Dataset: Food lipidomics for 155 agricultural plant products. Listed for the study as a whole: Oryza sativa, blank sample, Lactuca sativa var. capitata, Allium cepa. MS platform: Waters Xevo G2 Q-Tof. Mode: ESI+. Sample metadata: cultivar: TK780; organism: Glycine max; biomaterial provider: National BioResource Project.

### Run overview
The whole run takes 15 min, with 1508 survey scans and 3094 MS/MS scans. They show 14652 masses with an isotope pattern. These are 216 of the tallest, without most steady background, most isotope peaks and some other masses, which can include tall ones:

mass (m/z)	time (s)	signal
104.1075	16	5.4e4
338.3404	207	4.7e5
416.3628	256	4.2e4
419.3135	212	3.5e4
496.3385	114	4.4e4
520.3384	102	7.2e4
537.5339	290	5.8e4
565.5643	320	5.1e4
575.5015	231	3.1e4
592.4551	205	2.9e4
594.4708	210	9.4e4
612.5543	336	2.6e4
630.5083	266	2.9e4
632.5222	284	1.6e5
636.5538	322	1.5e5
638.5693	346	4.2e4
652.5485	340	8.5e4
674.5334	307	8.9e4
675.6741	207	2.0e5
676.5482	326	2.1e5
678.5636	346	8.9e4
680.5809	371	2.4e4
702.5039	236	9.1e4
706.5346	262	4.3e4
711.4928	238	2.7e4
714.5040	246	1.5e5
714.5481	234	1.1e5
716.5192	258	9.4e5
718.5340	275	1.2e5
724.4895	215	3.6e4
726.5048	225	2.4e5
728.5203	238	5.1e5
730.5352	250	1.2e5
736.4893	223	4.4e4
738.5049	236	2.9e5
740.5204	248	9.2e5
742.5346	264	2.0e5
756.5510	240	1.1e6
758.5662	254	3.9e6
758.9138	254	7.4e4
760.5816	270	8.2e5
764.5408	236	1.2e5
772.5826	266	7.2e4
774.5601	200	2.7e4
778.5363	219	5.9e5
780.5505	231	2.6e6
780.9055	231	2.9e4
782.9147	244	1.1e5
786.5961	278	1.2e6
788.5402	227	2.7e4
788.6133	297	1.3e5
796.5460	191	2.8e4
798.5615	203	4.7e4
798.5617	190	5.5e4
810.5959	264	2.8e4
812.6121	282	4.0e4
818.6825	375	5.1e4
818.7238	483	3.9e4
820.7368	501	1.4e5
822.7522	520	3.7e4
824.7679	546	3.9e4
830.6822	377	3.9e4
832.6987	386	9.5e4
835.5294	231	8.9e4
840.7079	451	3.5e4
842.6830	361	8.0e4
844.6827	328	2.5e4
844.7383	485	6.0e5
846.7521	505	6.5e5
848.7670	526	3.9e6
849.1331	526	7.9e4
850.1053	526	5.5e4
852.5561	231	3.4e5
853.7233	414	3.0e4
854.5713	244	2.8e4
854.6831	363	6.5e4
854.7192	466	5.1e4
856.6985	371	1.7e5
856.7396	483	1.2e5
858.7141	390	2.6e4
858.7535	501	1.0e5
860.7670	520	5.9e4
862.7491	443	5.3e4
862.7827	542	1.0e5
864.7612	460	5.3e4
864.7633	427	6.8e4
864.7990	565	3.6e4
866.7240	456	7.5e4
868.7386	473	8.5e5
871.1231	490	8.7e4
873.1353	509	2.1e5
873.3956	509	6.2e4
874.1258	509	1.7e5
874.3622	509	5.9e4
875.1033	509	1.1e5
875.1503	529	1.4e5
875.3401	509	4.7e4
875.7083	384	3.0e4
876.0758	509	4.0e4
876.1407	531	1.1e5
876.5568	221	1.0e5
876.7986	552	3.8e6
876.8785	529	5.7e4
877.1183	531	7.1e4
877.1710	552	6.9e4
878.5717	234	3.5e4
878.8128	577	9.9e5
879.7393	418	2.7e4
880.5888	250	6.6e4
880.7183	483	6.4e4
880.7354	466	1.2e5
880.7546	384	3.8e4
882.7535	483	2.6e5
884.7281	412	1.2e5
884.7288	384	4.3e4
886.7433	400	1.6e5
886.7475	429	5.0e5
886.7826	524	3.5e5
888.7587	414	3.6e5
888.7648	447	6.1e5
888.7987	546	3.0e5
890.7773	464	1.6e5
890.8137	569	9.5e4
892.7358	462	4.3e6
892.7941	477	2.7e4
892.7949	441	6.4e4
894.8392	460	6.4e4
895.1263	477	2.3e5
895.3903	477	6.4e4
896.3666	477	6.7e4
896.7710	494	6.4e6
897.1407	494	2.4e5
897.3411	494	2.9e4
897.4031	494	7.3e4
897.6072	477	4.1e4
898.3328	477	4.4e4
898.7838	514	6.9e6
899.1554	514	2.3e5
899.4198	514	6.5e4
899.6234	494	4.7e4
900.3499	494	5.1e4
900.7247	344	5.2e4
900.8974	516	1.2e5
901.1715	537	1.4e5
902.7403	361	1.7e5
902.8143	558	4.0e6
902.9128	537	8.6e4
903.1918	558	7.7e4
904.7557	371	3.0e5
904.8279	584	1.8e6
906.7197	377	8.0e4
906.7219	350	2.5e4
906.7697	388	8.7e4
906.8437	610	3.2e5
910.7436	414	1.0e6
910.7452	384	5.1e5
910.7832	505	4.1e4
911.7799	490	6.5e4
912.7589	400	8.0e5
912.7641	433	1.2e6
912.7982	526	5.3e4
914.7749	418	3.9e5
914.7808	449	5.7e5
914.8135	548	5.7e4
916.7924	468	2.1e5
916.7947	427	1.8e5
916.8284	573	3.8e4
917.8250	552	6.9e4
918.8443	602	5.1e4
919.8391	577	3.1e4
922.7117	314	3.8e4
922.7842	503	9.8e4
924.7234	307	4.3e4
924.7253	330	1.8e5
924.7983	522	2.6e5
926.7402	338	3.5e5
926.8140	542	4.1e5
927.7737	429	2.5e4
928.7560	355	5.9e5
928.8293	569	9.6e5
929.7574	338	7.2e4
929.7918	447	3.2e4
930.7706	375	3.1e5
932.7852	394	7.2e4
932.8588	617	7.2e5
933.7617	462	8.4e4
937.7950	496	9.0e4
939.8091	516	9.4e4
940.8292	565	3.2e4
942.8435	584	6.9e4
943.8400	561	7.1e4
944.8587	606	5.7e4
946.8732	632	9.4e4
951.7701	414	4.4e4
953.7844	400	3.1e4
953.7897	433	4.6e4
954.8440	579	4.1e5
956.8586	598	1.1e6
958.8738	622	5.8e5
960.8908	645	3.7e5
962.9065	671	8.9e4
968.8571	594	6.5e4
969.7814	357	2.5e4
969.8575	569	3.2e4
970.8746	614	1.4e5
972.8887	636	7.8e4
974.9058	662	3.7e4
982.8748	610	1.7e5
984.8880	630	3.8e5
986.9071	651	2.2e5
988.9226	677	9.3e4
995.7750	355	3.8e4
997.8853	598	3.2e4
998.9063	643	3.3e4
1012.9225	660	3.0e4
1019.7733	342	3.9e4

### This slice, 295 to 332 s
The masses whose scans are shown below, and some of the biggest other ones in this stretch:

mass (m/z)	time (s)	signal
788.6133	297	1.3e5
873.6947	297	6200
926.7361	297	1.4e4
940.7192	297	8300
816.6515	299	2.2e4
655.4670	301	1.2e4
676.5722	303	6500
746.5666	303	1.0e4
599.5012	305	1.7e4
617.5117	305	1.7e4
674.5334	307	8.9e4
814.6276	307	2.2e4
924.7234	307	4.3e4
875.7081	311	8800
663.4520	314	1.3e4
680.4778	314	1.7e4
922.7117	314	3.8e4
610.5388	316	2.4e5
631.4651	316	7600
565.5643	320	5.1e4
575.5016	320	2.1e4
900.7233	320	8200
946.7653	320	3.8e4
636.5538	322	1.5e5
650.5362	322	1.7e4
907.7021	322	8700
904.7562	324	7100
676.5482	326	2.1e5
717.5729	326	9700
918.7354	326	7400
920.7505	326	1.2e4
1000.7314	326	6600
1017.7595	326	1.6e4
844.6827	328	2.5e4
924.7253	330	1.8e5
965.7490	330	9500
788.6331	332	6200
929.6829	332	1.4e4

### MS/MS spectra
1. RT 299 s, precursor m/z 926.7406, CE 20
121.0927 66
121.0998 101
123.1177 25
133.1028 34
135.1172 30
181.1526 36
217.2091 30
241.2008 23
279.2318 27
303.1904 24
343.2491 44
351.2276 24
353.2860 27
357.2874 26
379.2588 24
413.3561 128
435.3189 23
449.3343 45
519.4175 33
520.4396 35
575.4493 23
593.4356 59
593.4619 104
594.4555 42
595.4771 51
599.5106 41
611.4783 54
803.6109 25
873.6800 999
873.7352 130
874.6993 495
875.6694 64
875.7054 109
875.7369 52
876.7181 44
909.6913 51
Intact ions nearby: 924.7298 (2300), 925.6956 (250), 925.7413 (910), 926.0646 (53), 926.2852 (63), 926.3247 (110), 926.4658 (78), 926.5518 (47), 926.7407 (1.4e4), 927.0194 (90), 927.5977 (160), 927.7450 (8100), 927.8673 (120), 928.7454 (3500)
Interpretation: Ion formula probably C57H100NO8+. This ion alone may not settle the call.

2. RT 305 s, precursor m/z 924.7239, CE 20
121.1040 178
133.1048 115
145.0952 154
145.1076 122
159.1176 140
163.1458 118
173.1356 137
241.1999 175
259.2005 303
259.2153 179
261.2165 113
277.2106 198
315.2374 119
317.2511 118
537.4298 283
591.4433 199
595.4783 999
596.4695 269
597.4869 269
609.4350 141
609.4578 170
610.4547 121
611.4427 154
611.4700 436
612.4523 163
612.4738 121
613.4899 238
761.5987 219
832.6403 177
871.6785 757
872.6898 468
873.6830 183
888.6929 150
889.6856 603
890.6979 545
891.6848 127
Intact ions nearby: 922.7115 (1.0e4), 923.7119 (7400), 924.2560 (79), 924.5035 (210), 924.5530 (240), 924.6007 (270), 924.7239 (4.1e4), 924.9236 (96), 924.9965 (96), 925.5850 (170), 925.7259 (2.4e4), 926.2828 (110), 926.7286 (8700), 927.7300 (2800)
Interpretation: Ion formula probably C57H98NO8+.
Fragment ions: 159.1176 = C12H15+; 537.4298 = C36H57O3+; 591.4433 = C39H59O4+; 595.4783 = C35H65NO6+•; 596.4695 = C38H62NO4+; 597.4869 = C39H65O4+; 609.4350 = C35H61O8+; 609.4578 = C35H63NO7+•; 611.4427 = C34H61NO8+•; 611.4700 = C39H63O5+; 761.5987 = C49H79NO5+•; 871.6785 = C57H91O6+ loss of 2 H2O + NH3; 872.6898 = C57H92O6+•; 890.6979 = C57H94O7+•

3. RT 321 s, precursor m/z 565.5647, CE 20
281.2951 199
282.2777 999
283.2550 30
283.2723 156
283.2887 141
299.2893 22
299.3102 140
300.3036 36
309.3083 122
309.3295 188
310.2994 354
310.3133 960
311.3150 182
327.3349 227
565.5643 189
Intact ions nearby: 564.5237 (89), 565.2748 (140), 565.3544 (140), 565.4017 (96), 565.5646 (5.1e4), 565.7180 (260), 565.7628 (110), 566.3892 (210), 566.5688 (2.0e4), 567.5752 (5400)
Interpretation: Ion formula probably C36H73N2O2+. The call may need more than this one scan.

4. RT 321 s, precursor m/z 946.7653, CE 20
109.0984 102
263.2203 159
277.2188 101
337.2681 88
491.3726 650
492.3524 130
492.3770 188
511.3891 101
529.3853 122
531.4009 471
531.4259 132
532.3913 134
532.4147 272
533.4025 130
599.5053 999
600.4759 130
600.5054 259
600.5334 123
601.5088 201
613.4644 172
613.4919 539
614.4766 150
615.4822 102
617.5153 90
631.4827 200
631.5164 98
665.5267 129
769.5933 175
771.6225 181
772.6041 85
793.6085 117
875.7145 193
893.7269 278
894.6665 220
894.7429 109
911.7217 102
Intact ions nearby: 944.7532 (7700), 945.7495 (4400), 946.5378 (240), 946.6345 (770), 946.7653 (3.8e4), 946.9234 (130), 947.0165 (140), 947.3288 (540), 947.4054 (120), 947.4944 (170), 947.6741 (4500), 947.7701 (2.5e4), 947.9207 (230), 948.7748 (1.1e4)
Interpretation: Ion formula probably C57H104NO9+. Class: Glycerolipids. This scan alone may not settle the call.
Fragment ions: 263.2203 = C14H31O4+; 491.3726 = C30H51O5+; 492.3524 = C25H50NO8+; 511.3891 = C29H53NO6+•; 531.4259 = C30H59O7+; 532.4147 = C33H56O5+•; 533.4025 = C29H57O8+; 599.5053 = C39H67O4+; 600.4759 = C38H64O5+•; 600.5334 = C39H70NO3+; 601.5088 = C38H67NO4+•; 613.4644 = C35H65O8+; 614.4766 = C38H64NO5+; 615.4822 = C35H67O8+; 617.5153 = C39H69O5+; 631.4827 = C38H65NO6+•; 631.5164 = C36H71O8+; 665.5267 = C39H71NO7+•; 772.6041 = C47H82NO7+ loss of C10H22O2; 793.6085 = C46H83NO9+•; 875.7145 = C57H95O6+; 893.7269 = C57H97O7+ loss of 2 H2O + NH3; 894.7429 = C53H100NO9+ loss of C4H4

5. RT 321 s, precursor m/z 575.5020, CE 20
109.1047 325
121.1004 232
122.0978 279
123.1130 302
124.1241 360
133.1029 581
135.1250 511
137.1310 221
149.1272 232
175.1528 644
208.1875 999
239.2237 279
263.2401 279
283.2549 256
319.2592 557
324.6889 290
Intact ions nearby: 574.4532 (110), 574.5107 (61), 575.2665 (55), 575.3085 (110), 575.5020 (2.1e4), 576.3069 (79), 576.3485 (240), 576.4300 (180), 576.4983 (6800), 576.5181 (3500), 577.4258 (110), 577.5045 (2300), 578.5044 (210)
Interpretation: Ion formula probably C37H67O4+. This scan alone may not settle the call.

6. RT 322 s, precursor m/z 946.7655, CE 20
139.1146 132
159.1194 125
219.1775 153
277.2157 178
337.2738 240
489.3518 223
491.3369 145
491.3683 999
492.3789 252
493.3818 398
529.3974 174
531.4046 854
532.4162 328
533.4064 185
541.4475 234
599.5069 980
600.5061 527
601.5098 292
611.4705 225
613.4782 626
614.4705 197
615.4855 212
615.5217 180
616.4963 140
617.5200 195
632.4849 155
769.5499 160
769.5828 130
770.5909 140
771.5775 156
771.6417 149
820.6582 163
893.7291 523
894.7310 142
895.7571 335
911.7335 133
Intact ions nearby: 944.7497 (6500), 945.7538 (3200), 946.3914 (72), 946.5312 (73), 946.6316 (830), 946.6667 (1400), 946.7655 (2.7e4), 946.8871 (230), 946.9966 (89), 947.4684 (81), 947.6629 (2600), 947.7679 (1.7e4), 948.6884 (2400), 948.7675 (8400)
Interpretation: Ion formula probably C57H104NO9+.
Fragment ions: 277.2157 = C18H29O2+; 337.2738 = C21H37O3+; 489.3518 = C37H45+; 491.3369 = C29H47O6+; 491.3683 = C37H47+; 492.3789 = C30H52O5+•; 493.3818 = C37H49+; 531.4046 = C33H55O5+; 541.4475 = C32H61O6+; 599.5069 = C39H67O4+; 615.5217 = C36H71O7+; 616.4963 = C38H66NO5+; 771.6417 = C48H85NO6+•; 893.7291 = C53H99NO9+•; 911.7335 = C57H99O8+ loss of H2O + NH3

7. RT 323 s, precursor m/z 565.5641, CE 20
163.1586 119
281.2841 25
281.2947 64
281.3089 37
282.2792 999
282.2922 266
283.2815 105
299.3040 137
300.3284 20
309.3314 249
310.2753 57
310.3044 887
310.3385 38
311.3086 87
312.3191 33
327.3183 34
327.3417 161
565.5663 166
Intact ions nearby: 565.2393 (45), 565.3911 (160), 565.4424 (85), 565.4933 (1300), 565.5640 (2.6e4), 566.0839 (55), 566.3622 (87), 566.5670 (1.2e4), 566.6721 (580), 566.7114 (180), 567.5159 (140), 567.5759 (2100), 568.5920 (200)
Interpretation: Composition C36H73N2O2+; not identified further. This scan alone may not settle the call.

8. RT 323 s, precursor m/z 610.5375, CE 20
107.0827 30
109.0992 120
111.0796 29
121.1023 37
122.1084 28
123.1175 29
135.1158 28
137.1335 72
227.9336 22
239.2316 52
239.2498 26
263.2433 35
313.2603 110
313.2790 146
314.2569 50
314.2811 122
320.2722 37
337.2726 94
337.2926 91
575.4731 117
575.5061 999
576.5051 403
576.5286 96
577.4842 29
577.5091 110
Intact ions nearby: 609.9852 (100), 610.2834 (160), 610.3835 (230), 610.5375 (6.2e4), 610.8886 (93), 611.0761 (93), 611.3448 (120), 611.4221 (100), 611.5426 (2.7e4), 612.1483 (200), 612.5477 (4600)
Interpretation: Ion formula probably C37H72NO5+.
Fragment ions: 137.1335 = C10H17+; 337.2726 = C21H37O3+; 575.5061 = C37H67O4+ loss of H2O + NH3

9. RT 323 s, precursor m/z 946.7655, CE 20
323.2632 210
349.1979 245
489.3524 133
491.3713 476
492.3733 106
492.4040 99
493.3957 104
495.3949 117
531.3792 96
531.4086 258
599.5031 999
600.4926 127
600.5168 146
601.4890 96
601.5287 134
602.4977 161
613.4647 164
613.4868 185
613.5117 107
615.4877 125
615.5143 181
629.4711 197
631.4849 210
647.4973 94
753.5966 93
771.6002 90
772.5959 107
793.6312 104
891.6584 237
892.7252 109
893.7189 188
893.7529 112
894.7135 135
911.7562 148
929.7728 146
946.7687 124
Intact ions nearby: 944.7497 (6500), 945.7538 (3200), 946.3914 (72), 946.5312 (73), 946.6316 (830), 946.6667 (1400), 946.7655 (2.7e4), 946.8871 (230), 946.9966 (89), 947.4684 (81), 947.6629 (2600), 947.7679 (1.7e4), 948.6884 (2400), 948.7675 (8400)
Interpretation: Ion formula probably C57H104NO9+.
Fragment ions: 489.3524 = C37H45+; 491.3713 = C30H51O5+; 492.4040 = C30H54NO4+; 495.3949 = C29H53NO5+•; 599.5031 = C39H67O4+; 600.5168 = C35H70NO6+; 602.4977 = C34H68NO7+; 613.4647 = C35H65O8+; 615.4877 = C38H65NO5+•; 892.7252 = C53H98NO9+ loss of C4H6; 893.7189 = C57H97O7+ loss of 2 H2O + NH3; 894.7135 = C56H96NO7+; 911.7562 = C57H101NO7+•; 929.7728 = C57H103NO8+•; 946.7687 = C57H104NO9+ (precursor)

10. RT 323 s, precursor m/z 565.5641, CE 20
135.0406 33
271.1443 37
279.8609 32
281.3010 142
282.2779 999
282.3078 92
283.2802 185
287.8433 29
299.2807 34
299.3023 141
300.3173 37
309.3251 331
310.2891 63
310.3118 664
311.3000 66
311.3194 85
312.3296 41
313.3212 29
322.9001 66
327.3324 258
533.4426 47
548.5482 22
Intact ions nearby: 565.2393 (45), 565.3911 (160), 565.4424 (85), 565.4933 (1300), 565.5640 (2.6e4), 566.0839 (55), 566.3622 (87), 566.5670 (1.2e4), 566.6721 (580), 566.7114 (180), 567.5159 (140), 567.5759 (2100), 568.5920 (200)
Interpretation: Ion formula probably C36H73N2O2+. The call may need more than this one scan.
Fragment ions: 282.2779 = C18H36NO+; 309.3251 = C20H41N2+; 310.3118 = C20H40NO+
Ranked candidates for C36H72N2O2 [M+H]+: N-[2-(hexadecanoylamino)ethyl]octadecanamide, CCCCCCCCCCCCCCCCCC(=O)NCCNC(=O)CCCCCCCCCCCCCCC: 11%; CCCCCCCCCCCCCCCC(=O)NCCN(CC)C(=O)CCCCCCCCCCCCCCC (in silico): 5%; something else: 84%

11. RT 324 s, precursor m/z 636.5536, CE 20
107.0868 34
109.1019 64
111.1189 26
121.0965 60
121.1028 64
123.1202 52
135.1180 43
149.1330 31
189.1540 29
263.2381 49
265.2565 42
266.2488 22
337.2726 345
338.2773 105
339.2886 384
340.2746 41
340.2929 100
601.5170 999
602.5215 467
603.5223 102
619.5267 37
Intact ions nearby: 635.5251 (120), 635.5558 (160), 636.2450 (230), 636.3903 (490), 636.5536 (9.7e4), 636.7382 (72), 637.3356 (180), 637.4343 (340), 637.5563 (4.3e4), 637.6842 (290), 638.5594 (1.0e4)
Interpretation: DG 18:1_18:2, C39H70O5, [M+NH4]+; diacylglycerol by its class-specific fragments.
Fragment ions: 109.1019 = C8H13+; 263.2381 = C18H31O+; 337.2726 = C21H37O3+; 339.2886 = C21H39O3+; 601.5170 = C39H69O4+ loss of H2O + NH3

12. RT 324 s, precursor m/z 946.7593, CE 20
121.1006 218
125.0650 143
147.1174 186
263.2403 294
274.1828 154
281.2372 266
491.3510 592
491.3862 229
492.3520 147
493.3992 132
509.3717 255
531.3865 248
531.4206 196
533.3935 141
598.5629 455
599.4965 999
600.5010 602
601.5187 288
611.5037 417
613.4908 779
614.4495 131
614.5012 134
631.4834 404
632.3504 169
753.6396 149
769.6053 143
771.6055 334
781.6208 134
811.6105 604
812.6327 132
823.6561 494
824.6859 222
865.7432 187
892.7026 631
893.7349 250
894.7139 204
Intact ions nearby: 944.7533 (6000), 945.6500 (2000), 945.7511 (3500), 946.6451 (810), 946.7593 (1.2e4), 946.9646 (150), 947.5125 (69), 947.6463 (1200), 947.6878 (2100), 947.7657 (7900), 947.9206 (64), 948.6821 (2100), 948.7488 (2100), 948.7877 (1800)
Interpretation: Ion formula probably C57H102NO9+. What was isolated is the M+2 isotope of that ion.

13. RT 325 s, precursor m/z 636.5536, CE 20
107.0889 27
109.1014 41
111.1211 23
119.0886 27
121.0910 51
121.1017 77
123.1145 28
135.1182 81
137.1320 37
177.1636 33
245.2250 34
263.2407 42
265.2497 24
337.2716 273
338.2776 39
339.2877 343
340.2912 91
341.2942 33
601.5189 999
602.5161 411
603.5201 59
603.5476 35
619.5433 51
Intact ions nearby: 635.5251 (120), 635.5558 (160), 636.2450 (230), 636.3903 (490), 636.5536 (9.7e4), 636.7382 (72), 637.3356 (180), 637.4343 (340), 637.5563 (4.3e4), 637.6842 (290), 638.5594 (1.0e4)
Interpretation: Composition C39H74NO5+; not identified further.
Fragment ions: 109.1014 = C8H13+; 121.1017 = C9H13+; 337.2716 = C21H37O3+; 339.2877 = C21H39O3+; 601.5189 = C39H69O4+ loss of H2O + NH3; 602.5161 = C38H68NO4+

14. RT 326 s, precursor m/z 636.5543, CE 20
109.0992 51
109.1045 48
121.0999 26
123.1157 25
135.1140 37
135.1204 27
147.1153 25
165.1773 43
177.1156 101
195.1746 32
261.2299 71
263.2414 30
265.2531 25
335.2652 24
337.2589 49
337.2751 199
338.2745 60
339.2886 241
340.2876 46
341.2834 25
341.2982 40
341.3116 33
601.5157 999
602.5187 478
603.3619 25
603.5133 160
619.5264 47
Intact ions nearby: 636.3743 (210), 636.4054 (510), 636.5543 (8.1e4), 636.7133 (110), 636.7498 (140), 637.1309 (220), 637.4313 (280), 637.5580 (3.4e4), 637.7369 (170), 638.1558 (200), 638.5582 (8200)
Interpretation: Fragments are those of a diacylglycerol. Mass fits DG 18:1_18:2, C39H70O5, as [M+NH4]+. Double-bond positions are not determined.
Fragment ions: 177.1156 = C11H15NO+•; 337.2751 = C21H37O3+; 339.2886 = C21H39O3+; 601.5157 = C39H69O4+ loss of H2O + NH3; 619.5264 = C39H71O5+ loss of NH3

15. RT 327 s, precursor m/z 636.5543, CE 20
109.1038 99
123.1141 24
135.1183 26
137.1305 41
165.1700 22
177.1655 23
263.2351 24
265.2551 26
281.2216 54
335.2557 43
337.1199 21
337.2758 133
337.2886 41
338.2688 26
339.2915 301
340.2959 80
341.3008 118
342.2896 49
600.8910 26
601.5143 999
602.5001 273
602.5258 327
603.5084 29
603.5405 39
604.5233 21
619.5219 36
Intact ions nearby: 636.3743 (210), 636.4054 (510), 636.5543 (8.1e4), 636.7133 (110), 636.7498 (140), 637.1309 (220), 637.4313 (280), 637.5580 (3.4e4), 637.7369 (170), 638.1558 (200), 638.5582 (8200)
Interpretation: Composition C39H74NO5+; not identified further. This scan alone may not settle the call.

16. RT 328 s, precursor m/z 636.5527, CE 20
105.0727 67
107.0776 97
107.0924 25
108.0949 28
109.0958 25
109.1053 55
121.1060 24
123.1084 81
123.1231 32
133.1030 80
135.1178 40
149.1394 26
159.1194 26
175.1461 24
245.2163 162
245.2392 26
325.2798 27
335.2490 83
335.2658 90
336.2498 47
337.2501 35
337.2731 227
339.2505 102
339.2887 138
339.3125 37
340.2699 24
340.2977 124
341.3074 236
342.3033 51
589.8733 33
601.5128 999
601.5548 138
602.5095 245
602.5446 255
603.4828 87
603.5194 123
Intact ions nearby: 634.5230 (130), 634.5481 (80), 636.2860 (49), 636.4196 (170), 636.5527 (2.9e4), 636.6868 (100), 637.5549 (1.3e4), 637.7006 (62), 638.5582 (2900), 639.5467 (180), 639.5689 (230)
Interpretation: Ion formula probably C39H74NO5+. This scan alone may not settle the call.

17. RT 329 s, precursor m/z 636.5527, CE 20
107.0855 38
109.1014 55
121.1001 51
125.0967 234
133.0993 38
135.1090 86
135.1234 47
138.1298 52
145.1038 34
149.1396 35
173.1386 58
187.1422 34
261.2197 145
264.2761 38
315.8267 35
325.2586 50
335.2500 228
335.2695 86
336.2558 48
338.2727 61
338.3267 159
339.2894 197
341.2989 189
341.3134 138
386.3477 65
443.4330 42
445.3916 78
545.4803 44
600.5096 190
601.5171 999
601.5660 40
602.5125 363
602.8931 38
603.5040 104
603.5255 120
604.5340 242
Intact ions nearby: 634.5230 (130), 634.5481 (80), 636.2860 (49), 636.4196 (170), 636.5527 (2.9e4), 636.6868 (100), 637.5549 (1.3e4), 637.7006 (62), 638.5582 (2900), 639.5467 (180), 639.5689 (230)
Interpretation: Ion formula probably C39H74NO5+. Class: Glycerolipids.
Fragment ions: 109.1014 = C8H13+; 125.0967 = C8H13O+; 261.2197 = C18H29O+; 339.2894 = C21H39O3+; 600.5096 = C39H68O4+•; 601.5171 = C39H69O4+ loss of H2O + NH3; 602.5125 = C38H68NO4+; 603.5255 = C38H69NO4+•

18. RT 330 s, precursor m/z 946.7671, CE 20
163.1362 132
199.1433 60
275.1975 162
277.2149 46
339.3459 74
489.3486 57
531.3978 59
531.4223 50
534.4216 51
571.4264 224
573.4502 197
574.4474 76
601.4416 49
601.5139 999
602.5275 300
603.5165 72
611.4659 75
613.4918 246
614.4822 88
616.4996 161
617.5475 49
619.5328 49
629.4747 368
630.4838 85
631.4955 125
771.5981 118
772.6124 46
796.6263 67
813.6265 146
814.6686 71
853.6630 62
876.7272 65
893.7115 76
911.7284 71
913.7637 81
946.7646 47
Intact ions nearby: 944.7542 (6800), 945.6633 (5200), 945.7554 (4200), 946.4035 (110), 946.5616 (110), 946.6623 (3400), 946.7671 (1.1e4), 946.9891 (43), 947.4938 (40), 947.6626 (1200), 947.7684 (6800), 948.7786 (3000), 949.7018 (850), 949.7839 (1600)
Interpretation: Ion formula probably C57H104NO9+.
Fragment ions: 163.1362 = C11H17N+•; 277.2149 = C18H29O2+; 489.3486 = C37H45+; 531.4223 = C30H59O7+; 571.4264 = C35H57NO5+•; 573.4502 = C36H61O5+; 574.4474 = C35H60NO5+; 602.5275 = C39H70O4+•; 617.5475 = C40H73O4+; 619.5328 = C39H71O5+; 629.4747 = C39H65O6+; 631.4955 = C39H67O6+; 771.5981 = C47H81NO7+•; 772.6124 = C47H82NO7+ loss of C10H22O2; 796.6263 = C46H86NO9+ loss of C11H18; 814.6686 = C54H88NO4+; 876.7272 = C53H98NO8+ loss of C4H6O; 911.7284 = C57H99O8+ loss of H2O + NH3; 946.7646 = C57H104NO9+ (precursor)

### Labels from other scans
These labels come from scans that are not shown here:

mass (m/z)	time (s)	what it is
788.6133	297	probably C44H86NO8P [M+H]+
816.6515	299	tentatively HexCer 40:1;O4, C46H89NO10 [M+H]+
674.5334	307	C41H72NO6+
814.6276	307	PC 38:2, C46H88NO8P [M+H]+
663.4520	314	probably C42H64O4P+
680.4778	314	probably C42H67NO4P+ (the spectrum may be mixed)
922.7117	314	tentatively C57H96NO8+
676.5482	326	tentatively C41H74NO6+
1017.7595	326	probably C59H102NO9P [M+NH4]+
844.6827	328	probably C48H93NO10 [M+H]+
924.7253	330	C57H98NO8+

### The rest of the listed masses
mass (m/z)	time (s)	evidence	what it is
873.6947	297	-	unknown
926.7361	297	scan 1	tentatively C57H100NO8+
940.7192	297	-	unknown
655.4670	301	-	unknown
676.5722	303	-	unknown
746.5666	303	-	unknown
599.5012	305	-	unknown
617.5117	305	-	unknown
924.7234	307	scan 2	tentatively C57H98NO8+
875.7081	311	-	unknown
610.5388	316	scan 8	tentatively C37H72NO5+
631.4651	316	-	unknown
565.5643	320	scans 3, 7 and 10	tentatively C36H73N2O2+
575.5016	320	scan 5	tentatively C37H67O4+
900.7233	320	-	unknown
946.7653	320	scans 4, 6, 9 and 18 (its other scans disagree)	tentatively C57H104NO9+
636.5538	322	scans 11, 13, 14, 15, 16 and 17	DG 18:1_18:2, C39H70O5 [M+NH4]+
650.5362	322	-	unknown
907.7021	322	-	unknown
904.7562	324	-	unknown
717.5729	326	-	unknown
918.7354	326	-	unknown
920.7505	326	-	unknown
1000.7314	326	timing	probably [M+H]+ of the molecule that gives 1017.7595 (C59H102NO9P)
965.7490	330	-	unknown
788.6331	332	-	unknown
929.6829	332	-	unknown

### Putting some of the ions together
- At 326 s, 2 masses probably come from one molecule, C59H102NO9P: 1017.7595 [M+NH4]+ and 1000.7314 [M+H]+.